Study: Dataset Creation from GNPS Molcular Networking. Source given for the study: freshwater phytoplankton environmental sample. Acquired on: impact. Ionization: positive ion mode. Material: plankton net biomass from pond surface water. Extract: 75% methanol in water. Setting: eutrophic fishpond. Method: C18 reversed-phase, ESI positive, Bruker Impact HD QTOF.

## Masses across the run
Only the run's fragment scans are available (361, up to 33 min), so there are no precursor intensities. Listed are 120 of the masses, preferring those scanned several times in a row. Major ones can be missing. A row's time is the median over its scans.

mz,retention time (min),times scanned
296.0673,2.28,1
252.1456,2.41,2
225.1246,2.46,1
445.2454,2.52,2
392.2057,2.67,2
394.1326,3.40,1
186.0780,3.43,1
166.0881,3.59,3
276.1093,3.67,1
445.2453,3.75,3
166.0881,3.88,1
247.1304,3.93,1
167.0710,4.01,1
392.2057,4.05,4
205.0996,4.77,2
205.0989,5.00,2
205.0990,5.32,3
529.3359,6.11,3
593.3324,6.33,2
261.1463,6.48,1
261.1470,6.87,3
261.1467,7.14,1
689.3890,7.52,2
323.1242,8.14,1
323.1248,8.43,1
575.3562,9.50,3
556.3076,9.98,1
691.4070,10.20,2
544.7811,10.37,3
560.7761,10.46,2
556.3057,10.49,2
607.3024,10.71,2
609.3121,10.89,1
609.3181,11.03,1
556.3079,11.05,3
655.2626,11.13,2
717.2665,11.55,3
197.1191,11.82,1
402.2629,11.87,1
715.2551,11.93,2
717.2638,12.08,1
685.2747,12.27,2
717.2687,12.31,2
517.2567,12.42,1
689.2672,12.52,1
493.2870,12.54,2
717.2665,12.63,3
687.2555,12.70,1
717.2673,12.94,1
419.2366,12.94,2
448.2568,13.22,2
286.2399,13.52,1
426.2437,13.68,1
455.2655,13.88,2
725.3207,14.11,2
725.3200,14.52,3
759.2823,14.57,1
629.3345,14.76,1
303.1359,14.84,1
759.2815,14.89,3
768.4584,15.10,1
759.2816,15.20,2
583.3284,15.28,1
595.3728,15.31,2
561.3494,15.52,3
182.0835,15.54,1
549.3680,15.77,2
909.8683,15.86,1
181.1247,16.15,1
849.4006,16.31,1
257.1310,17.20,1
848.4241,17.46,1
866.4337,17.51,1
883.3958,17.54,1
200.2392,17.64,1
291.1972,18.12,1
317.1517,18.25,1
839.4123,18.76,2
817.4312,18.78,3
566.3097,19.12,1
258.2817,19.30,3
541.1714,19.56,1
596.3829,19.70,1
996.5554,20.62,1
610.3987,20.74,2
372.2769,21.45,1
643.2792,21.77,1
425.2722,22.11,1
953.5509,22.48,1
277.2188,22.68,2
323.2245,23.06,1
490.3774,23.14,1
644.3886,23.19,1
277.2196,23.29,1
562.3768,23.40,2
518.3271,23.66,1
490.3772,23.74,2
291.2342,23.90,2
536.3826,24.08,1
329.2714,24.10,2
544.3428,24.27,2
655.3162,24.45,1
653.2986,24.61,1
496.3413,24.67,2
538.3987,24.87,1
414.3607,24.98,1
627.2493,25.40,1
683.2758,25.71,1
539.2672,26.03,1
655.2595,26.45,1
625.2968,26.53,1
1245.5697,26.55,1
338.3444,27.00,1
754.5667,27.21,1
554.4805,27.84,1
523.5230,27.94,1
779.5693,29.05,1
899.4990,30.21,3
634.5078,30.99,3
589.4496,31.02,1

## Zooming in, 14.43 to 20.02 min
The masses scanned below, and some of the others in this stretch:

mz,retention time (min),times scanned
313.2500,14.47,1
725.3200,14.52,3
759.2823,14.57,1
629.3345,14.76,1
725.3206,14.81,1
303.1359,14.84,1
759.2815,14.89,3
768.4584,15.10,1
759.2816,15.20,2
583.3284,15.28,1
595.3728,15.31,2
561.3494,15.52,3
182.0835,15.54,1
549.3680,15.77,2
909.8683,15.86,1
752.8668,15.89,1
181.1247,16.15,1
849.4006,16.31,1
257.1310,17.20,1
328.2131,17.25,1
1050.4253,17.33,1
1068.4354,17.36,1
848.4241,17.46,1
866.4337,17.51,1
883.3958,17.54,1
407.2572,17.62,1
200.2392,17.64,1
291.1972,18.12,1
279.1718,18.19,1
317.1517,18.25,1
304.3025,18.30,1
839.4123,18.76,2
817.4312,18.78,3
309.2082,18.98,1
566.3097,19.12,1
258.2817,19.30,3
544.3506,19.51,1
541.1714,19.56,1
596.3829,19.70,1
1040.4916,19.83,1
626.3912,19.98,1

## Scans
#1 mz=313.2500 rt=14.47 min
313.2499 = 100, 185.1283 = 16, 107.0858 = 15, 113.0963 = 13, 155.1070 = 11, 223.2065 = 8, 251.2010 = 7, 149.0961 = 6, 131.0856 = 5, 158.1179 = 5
C17H33N2O3+ fits the precursor's mass; [M+H]+ of C17H32N2O3. Structure not assigned.
Peak assignments: m/z 313.2499 precursor; m/z 251.2010 C16H27O2+ (CH6N2O lost); m/z 223.2065 C15H27O+ (C2H6N2O2 lost); m/z 185.1283 C9H17N2O2+ (C8H16O lost); m/z 158.1179 C8H16NO2+ (C9H17NO lost); m/z 155.1070 C9H15O2+ (C8H18N2O lost); m/z 149.0961 C10H13O+; m/z 131.0856 C10H11+; m/z 113.0963 C7H13O+; m/z 107.0858 C8H11+

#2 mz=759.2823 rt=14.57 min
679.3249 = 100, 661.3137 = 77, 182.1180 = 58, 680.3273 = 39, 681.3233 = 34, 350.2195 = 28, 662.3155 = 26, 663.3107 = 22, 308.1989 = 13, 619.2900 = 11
C32H48ClN6O11S+; most likely C32H47ClN6O11S as [M+H]+. No structure assigned. Likely class: Carboxylic acids and derivatives.
Peak assignments: m/z 679.3249 C32H48ClN6O8+ (SO3 lost)

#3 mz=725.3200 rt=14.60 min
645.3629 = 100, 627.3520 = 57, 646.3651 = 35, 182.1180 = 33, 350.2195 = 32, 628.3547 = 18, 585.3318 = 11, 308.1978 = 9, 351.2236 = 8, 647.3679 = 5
Precursor loses SO3 to 645.3629. Tentative formulas, best first: C39H50N4NaO4S2+, score 0.08.

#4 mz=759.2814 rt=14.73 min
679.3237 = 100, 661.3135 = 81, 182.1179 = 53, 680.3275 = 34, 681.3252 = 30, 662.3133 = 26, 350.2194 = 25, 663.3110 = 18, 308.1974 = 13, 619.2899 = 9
C32H48ClN6O11S+; most likely C32H47ClN6O11S as [M+H]+. No structure assigned. Likely class: Carboxylic acids and derivatives.
Peak assignments: m/z 679.3237 C32H48ClN6O8+ (SO3 lost)

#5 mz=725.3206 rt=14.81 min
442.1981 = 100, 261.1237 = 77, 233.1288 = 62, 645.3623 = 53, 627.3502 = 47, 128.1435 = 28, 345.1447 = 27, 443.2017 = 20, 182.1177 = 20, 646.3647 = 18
Precursor loses SO3 to 645.3623. By mass alone: 128.1435 C8H18N+.

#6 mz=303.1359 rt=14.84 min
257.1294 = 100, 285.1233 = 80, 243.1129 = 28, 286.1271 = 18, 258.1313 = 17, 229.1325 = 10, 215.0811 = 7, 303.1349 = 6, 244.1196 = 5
C16H19N2O4+; most likely C16H18N2O4 as [M+H]+. No structure assigned.
Peak assignments: m/z 303.1349 precursor; m/z 285.1233 C16H17N2O3+ (H2O lost); m/z 257.1294 C15H17N2O2+ (CH2O2 lost); m/z 243.1129 C14H15N2O2+ (C2H4O2 lost); m/z 229.1325 C14H17N2O+ (C2H2O3 lost); m/z 215.0811 C12H11N2O2+ (C4H8O2 lost)

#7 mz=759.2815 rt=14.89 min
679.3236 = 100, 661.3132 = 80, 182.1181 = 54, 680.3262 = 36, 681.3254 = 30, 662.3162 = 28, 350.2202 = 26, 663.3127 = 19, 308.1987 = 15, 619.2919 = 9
C32H48ClN6O11S+; most likely C32H47ClN6O11S as [M+H]+. No structure assigned. Likely class: Carboxylic acids and derivatives.
Peak assignments: m/z 679.3236 C32H48ClN6O8+ (SO3 lost)

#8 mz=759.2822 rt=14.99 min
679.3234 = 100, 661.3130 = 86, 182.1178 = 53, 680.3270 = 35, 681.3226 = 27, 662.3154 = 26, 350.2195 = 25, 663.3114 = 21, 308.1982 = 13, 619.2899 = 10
C32H48ClN6O11S+; most likely C32H47ClN6O11S as [M+H]+. No structure assigned. Likely class: Carboxylic acids and derivatives.
Peak assignments: m/z 679.3234 C32H48ClN6O8+ (SO3 lost)

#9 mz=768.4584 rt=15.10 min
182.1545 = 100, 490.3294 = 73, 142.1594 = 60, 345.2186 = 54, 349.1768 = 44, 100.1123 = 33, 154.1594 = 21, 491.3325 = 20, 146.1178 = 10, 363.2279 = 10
C41H62N5O9+; most likely C41H61N5O9 as [M+H]+. No structure assigned.
Structure candidates for C41H61N5O9 [M+H]+, most likely first: Microginin KR767, CCCCCCCC(NC)C(O)C(=O)NC(Cc1ccc(O)cc1)C(=O)N(C)C(CC(C)C)C(=O)N1CCCC1C(=O)NC(Cc1ccc(O)cc1)C(=O)O, p=0.17; Microginin 767, CCCCCCCC(NC)C(O)C(=O)NC(Cc1ccc(O)cc1)C(=O)N(C)C(C(=O)N1CCCC1C(=O)NC(Cc1ccc(O)cc1)C(=O)O)C(C)CC, p=0.07; none of these, p=0.76
Peak assignments: m/z 363.2279 C20H31N2O4+; m/z 349.1768 C18H25N2O5+; m/z 345.2186 C20H29N2O3+; m/z 182.1545 C11H20NO+; m/z 154.1594 C10H20N+; m/z 146.1178 C7H16NO2+; m/z 142.1594 C9H20N+; m/z 100.1123 C6H14N+

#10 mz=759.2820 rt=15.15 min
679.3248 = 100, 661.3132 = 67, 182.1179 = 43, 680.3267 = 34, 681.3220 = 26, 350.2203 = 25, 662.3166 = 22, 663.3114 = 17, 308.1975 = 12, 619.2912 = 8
C32H48ClN6O11S+; most likely C32H47ClN6O11S as [M+H]+. No structure assigned. Likely class: Carboxylic acids and derivatives.
Peak assignments: m/z 679.3248 C32H48ClN6O8+ (SO3 lost)

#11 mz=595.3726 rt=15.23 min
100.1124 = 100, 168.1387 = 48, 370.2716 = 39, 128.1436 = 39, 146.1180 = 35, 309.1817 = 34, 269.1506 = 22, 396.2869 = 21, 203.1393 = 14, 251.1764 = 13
By mass alone: 128.1436 C8H18N+, 100.1124 C6H14N+.

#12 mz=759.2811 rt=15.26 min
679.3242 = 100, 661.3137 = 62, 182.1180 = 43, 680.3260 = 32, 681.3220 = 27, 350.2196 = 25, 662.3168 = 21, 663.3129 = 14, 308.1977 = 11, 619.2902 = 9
C32H48ClN6O11S+; most likely C32H47ClN6O11S as [M+H]+. No structure assigned. Likely class: Carboxylic acids and derivatives.
Peak assignments: m/z 679.3242 C32H48ClN6O8+ (SO3 lost)

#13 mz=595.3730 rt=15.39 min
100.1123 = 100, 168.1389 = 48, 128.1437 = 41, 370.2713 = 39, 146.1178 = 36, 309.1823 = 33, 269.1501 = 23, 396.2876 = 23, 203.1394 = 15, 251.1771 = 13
By mass alone: 128.1437 C8H18N+, 100.1123 C6H14N+.

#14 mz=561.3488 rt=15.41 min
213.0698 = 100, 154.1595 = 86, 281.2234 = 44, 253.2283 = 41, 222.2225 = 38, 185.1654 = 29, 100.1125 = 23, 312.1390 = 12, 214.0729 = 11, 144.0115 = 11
Tentatively Aeruginosamide, CCC(C)C(C(=O)NC(C(=O)N1CCCC1c1nc(C(=O)OC)cs1)C(C)C)N(CC=C(C)C)CC=C(C)C or a related isomer (C30H48N4O4S, [M+H]+).
Peak assignments: m/z 312.1390 C14H22N3O3S+; m/z 281.2234 C16H29N2O2+; m/z 253.2283 C15H29N2O+; m/z 222.2225 C15H28N+; m/z 185.1654 C10H21N2O+; m/z 154.1595 C10H20N+; m/z 144.0115 C5H6NO2S+; m/z 100.1125 C6H14N+

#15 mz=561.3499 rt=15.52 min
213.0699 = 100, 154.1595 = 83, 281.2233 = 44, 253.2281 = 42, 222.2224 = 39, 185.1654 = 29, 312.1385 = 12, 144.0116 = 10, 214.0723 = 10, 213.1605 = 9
Tentatively Aeruginosamide, CCC(C)C(C(=O)NC(C(=O)N1CCCC1c1nc(C(=O)OC)cs1)C(C)C)N(CC=C(C)C)CC=C(C)C or a related isomer (C30H48N4O4S, [M+H]+). Likely class: Carboxylic acids and derivatives.
Peak assignments: m/z 312.1385 C14H22N3O3S+; m/z 281.2233 C16H29N2O2+; m/z 253.2281 C15H29N2O+; m/z 222.2224 C15H28N+; m/z 213.1605 C11H21N2O2+; m/z 185.1654 C10H21N2O+; m/z 154.1595 C10H20N+; m/z 144.0116 C5H6NO2S+

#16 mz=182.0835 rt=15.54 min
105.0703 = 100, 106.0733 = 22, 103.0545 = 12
By mass alone: 105.0703 C8H9+, 103.0545 C8H7+. Tentative formulas, best first: C9H12NO3+, score 0.16.

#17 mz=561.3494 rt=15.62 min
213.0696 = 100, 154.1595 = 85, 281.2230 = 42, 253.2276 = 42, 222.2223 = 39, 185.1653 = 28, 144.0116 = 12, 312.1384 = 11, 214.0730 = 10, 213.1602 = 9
Tentatively Aeruginosamide, CCC(C)C(C(=O)NC(C(=O)N1CCCC1c1nc(C(=O)OC)cs1)C(C)C)N(CC=C(C)C)CC=C(C)C or a related isomer (C30H48N4O4S, [M+H]+). Likely class: Carboxylic acids and derivatives.
Peak assignments: m/z 312.1384 C14H22N3O3S+; m/z 281.2230 C16H29N2O2+; m/z 253.2276 C15H29N2O+; m/z 222.2223 C15H28N+; m/z 213.1602 C11H21N2O2+; m/z 185.1653 C10H21N2O+; m/z 154.1595 C10H20N+; m/z 144.0116 C5H6NO2S+

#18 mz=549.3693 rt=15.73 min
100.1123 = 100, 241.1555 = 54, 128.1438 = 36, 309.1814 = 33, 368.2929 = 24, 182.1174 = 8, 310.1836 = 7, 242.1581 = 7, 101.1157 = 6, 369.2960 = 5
By mass alone: 128.1438 C8H18N+, 100.1123 C6H14N+.

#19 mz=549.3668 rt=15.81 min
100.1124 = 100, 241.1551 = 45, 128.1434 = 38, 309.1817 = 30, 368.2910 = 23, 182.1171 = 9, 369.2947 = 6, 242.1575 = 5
By mass alone: 128.1434 C8H18N+, 100.1124 C6H14N+.

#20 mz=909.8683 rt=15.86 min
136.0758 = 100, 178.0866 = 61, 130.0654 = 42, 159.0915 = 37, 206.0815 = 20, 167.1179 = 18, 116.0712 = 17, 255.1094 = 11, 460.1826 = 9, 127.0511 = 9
By mass alone: 130.0654 C9H8N+, 116.0712 C5H10NO2+. Often a marker: 130.0654 (indole methylene); isomers are possible.

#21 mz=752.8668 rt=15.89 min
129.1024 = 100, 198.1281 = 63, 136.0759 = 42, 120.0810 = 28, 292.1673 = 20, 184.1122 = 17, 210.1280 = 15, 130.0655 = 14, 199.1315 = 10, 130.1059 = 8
By mass alone: 130.0655 C9H8N+, 120.0810 C8H10N+. Often a marker: 120.0810 (phenylalanine immonium); isomers are possible.

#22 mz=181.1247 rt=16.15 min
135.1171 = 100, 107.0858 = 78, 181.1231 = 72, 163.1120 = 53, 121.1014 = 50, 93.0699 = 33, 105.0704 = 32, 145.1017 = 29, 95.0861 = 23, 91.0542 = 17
Likely Dihydroactinidiolide, CC1(C)CCCC2(C)OC(=O)C=C12 (C11H16O2, [M+H]+). Likely class: Benzofurans.
Structure candidates for C11H16O2 [M+H]+, most likely first: Dihydroactinidiolide, CC1(C)CCCC2(C)OC(=O)C=C12, p=0.83; none of these, p=0.17
Peak assignments: m/z 181.1231 precursor; m/z 163.1120 C11H15O+ (H2O lost); m/z 145.1017 C11H13+ (2 H2O lost); m/z 135.1171 C10H15+ (CH2O2 lost); m/z 121.1014 C9H13+ (C2H4O2 lost); m/z 107.0858 C8H11+ (C3H6O2 lost); m/z 105.0704 C8H9+ (C3H8O2 lost); m/z 95.0861 C7H11+ (C4H6O2 lost); m/z 93.0699 C7H9+ (C4H8O2 lost); m/z 91.0542 C7H7+ (C4H10O2 lost)

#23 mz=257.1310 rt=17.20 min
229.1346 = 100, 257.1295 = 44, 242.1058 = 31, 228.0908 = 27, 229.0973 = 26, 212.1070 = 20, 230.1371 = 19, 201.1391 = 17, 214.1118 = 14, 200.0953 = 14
Composition C15H17N2O2+; not identified further.
Peak assignments: m/z 257.1295 precursor; m/z 242.1058 C14H14N2O2+•; m/z 229.1346 C14H17N2O+ (CO lost); m/z 229.0973 C13H13N2O2+ (C2H4 lost); m/z 228.0908 C13H12N2O2+•; m/z 214.1118 C13H14N2O+•; m/z 212.1070 C14H14NO+ (CH3NO lost); m/z 201.1391 C13H17N2+ (C2O2 lost); m/z 200.0953 C12H12N2O+•

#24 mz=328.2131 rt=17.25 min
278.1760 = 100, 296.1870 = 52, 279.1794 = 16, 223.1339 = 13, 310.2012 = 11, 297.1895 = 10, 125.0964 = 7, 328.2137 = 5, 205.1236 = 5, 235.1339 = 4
Precursor loses H2O to 310.2012, CH4O to 296.1870. Tentative formulas, best first: C17H30NO5+, score 0.87. The first would be C17H29NO5 as [M+H]+. Under C17H30NO5+: assigned product ions: 310.2012 C17H28NO4+, 296.1870 C16H26NO4+, 278.1760 C16H24NO3+, 223.1339 C13H19O3+, 125.0964 C8H13O+.

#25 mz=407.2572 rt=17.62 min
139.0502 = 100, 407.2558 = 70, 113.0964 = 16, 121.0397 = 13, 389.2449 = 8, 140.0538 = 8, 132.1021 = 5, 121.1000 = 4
Ion formula probably C22H35N2O5+.
Peak assignments: m/z 407.2558 precursor; m/z 389.2449 C22H33N2O4+ (H2O lost); m/z 139.0502 C6H7N2O2+; m/z 132.1021 C6H14NO2+; m/z 121.0397 C6H5N2O+; m/z 113.0964 C7H13O+

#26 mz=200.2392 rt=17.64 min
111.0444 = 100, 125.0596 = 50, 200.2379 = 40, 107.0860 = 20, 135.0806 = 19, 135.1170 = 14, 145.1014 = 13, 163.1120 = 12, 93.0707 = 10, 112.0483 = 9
Unassigned.

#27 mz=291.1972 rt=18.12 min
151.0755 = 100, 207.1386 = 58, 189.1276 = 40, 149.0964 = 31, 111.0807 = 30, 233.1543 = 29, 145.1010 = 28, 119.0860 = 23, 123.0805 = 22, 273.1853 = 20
Composition C18H27O3+; not identified further.
Peak assignments: m/z 273.1853 C18H25O2+ (H2O lost); m/z 233.1543 C15H21O2+ (C3H6O lost); m/z 207.1386 C13H19O2+ (C5H8O lost); m/z 189.1276 C13H17O+ (C5H10O2 lost); m/z 151.0755 C9H11O2+ (C9H16O lost); m/z 149.0964 C10H13O+ (C8H14O2 lost); m/z 145.1010 C11H13+ (C7H14O3 lost); m/z 123.0805 C8H11O+ (C10H16O2 lost); m/z 119.0860 C9H11+ (C9H16O3 lost); m/z 111.0807 C7H11O+ (C11H16O2 lost)

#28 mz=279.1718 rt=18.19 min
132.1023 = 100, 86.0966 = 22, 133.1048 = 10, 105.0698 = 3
C15H23N2O3+; most likely C15H22N2O3 as [M+H]+. No structure assigned. Likely class: Carboxylic acids and derivatives.
Structure candidates for C15H22N2O3 [M+H]+, most likely first: Cc1ccc(NC(=O)NC(CC(C)C)C(=O)O)cc1C, p=0.33; CCC(C)C(NC(=O)Nc1cc(C)ccc1C)C(=O)O, p=0.10; Cc1ccc(NC(=O)NC(CC(C)C)C(=O)O)c(C)c1, p=0.06; Cc1ccc(CNC(=O)NC(CC(C)C)C(=O)O)cc1, p=0.05; none of these, p=0.46
Peak assignments: m/z 132.1023 C6H14NO2+ (C9H9NO lost); m/z 86.0966 C5H12N+ (C10H11NO3 lost)

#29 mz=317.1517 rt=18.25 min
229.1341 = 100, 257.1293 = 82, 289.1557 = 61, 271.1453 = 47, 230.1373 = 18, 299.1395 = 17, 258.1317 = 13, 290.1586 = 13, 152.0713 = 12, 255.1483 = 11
C17H21N2O4+; most likely C17H20N2O4 as [M+H]+. No structure assigned. Likely class: Tetrapyrroles and derivatives.
Structure candidates for C17H20N2O4 [M+H]+, most likely first: CCC1=C(C)C(=O)NC1=Cc1[nH]c(C=O)c(CCC(=O)O)c1C (in silico), p=0.11; CCC1=C(C)C(=Cc2[nH]c(C=O)c(CCC(=O)O)c2C)NC1=O (in silico), p=0.05; none of these, p=0.84
Peak assignments: m/z 299.1395 C17H19N2O3+ (H2O lost); m/z 289.1557 C16H21N2O3+ (CO lost); m/z 271.1453 C16H19N2O2+ (CH2O2 lost); m/z 257.1293 C15H17N2O2+ (C2H4O2 lost); m/z 255.1483 C16H19N2O+ (CH2O3 lost); m/z 229.1341 C14H17N2O+ (C3H4O3 lost); m/z 152.0713 C8H10NO2+ (C9H11NO2 lost)

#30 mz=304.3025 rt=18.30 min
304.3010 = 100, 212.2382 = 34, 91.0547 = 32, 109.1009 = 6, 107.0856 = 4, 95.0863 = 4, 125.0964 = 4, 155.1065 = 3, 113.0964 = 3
Benzododecinium, CCCCCCCCCCCC[N+](C)(C)Cc1ccccc1 or a close isomer (C21H38N, [M]+). Likely class: Benzene and substituted derivatives.
Peak assignments: m/z 304.3010 precursor; m/z 212.2382 C14H30N+ (C7H8 lost); m/z 109.1009 C8H13+ (C13H25N lost); m/z 107.0856 C8H11+ (C13H27N lost); m/z 95.0863 C7H11+; m/z 91.0547 C7H7+

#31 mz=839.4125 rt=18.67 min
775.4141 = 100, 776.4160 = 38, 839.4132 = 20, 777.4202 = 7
C39H60N8NaO9S+; most likely C39H60N8O9S as [M+Na]+. No structure assigned. Likely class: Carboxylic acids and derivatives.

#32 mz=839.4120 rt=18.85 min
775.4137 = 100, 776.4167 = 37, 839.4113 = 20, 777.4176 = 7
C39H60N8NaO9S+; most likely C39H60N8O9S as [M+Na]+. No structure assigned. Likely class: Carboxylic acids and derivatives.

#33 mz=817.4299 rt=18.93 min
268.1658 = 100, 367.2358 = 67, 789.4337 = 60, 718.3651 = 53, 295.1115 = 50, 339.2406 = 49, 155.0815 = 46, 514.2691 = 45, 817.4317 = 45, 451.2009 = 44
This mass peaks at the same time as that of scan 31, and together they fit one molecule, C39H60N8O9S, as [M+Na]+ there and [M+H]+ here. That would make the ion C39H61N8O9S+.
Peak assignments: m/z 817.4317 precursor; m/z 789.4337 C38H61N8O8S+ (CO lost); m/z 718.3651 C34H52N7O8S+ (C5H9NO lost); m/z 268.1658 C13H22N3O3+; m/z 155.0815 C7H11N2O2+

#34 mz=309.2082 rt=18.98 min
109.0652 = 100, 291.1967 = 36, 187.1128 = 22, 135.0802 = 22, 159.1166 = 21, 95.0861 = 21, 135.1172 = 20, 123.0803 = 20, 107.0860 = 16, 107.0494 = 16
Composition C18H29O4+; not identified further.
Peak assignments: m/z 291.1967 C18H27O3+ (H2O lost); m/z 159.1166 C12H15+ (C6H14O4 lost); m/z 135.1172 C10H15+ (C8H14O4 lost); m/z 135.0802 C9H11O+ (C9H18O3 lost); m/z 123.0803 C8H11O+ (C10H18O3 lost); m/z 109.0652 C7H9O+; m/z 107.0860 C8H11+; m/z 107.0494 C7H7O+; m/z 95.0861 C7H11+

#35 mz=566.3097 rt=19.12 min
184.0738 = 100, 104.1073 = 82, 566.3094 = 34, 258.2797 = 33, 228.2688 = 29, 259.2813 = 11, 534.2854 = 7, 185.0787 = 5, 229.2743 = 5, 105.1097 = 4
Ion formula probably C26H49NO10P+.
Peak assignments: m/z 566.3094 precursor; m/z 534.2854 C25H45NO9P+ (CH4O lost); m/z 258.2797 C16H36NO+; m/z 228.2688 C15H34N+; m/z 184.0738 C5H15NO4P+; m/z 104.1073 C5H14NO+

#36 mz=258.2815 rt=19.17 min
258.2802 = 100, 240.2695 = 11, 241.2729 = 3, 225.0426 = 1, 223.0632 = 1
Ion formula probably C16H36NO+.
Peak assignments: m/z 258.2802 precursor; m/z 240.2695 C16H34N+ (H2O lost)

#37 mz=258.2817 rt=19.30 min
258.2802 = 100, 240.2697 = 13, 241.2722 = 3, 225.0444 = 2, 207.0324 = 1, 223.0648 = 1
Ion formula probably C16H36NO+.
Peak assignments: m/z 258.2802 precursor; m/z 240.2697 C16H34N+ (H2O lost)

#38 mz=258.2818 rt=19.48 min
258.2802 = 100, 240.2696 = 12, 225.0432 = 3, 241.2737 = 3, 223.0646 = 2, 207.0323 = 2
Ion formula probably C16H36NO+.
Peak assignments: m/z 258.2802 precursor; m/z 240.2696 C16H34N+ (H2O lost)

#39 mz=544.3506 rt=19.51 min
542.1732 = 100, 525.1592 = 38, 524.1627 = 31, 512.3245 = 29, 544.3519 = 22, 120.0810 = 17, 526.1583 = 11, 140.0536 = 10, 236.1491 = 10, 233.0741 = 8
Precursor loses CH4O to 512.3245. By mass alone: 120.0810 C8H10N+. Often a marker: 120.0810 (phenylalanine immonium); isomers are possible.

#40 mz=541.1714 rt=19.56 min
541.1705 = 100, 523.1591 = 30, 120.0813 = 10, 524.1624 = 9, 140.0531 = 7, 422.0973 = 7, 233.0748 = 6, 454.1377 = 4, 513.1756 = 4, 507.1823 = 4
C25H29N6O4S2+; most likely C25H28N6O4S2 as [M+H]+. No structure assigned.
Peak assignments: m/z 541.1705 precursor; m/z 523.1591 C25H27N6O3S2+ (H2O lost); m/z 513.1756 C24H29N6O3S2+ (CO lost); m/z 507.1823 C25H27N6O4S+ (H2S lost); m/z 233.0748 C12H13N2OS+; m/z 140.0531 C7H10NS+; m/z 120.0813 C8H10N+

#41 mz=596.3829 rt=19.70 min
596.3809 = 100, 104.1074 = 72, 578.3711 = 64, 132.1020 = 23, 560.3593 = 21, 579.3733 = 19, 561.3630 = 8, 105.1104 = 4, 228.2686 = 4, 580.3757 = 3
Precursor loses H2O to 578.3711, 2 H2O to 560.3593. By mass alone: 104.1074 C5H14NO+. Often a marker: 104.1074 (choline); isomers are possible.

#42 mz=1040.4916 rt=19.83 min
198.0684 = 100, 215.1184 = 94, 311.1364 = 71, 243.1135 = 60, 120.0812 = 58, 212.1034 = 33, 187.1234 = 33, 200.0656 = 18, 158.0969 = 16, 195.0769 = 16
By mass alone: 158.0969 C11H12N+, 120.0812 C8H10N+. Often a marker: 120.0812 (phenylalanine immonium); isomers are possible.

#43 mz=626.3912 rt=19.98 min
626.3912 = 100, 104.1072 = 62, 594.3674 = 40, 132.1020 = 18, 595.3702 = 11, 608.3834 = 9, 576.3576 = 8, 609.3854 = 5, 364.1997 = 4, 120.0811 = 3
Tentative formulas, best first: C33H56NO10+, score 0.57. Under C33H56NO10+: peaks explained: 608.3834 C33H54NO9+, 594.3674 C32H52NO9+, 576.3576 C32H50NO8+, 364.1997 C16H30NO8+, 132.1020 C6H14NO2+, 120.0811 C8H10N+, 104.1072 C5H14NO+.

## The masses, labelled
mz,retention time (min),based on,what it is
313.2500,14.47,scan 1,probably C17H32N2O3 [M+H]+
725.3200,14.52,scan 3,unknown
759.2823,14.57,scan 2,probably C32H47ClN6O11S [M+H]+
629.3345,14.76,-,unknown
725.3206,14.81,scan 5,unknown
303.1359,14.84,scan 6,probably C16H18N2O4 [M+H]+
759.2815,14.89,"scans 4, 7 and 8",probably C32H47ClN6O11S [M+H]+
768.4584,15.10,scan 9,probably C41H61N5O9 [M+H]+
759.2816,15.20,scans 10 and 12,probably C32H47ClN6O11S [M+H]+
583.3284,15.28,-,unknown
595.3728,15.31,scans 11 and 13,unknown
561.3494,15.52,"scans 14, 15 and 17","tentatively Aeruginosamide or an isomer, C30H48N4O4S [M+H]+"
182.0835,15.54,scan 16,unknown
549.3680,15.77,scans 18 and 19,unknown
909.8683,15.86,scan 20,unknown
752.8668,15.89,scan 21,unknown
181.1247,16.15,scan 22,"likely Dihydroactinidiolide, C11H16O2 [M+H]+"
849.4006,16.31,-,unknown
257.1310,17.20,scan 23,C15H17N2O2+
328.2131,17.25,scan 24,unknown
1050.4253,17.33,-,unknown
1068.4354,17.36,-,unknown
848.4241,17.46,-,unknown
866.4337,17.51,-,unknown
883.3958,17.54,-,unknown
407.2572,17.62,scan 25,tentatively C22H35N2O5+
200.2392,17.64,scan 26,unknown
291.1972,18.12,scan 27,C18H27O3+
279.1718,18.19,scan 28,probably C15H22N2O3 [M+H]+
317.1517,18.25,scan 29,probably C17H20N2O4 [M+H]+
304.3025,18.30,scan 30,"Benzododecinium or an isomer, C21H38N [M]+, usually a lab contaminant"
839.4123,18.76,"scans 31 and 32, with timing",probably [M+Na]+ of the molecule that gives 817.4312 (C39H60N8O9S)
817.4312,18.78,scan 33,probably C39H60N8O9S [M+H]+
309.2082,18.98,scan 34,C18H29O4+
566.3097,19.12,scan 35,tentatively C26H49NO10P+
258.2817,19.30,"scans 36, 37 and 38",tentatively C16H36NO+
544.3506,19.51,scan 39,unknown
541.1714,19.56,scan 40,probably C25H28N6O4S2 [M+H]+
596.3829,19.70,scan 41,unknown
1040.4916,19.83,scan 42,unknown
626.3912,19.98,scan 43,unknown

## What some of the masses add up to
- At 18.78 min, 2 masses probably come from one molecule, C39H60N8O9S: 817.4312 [M+H]+ and 839.4123 [M+Na]+.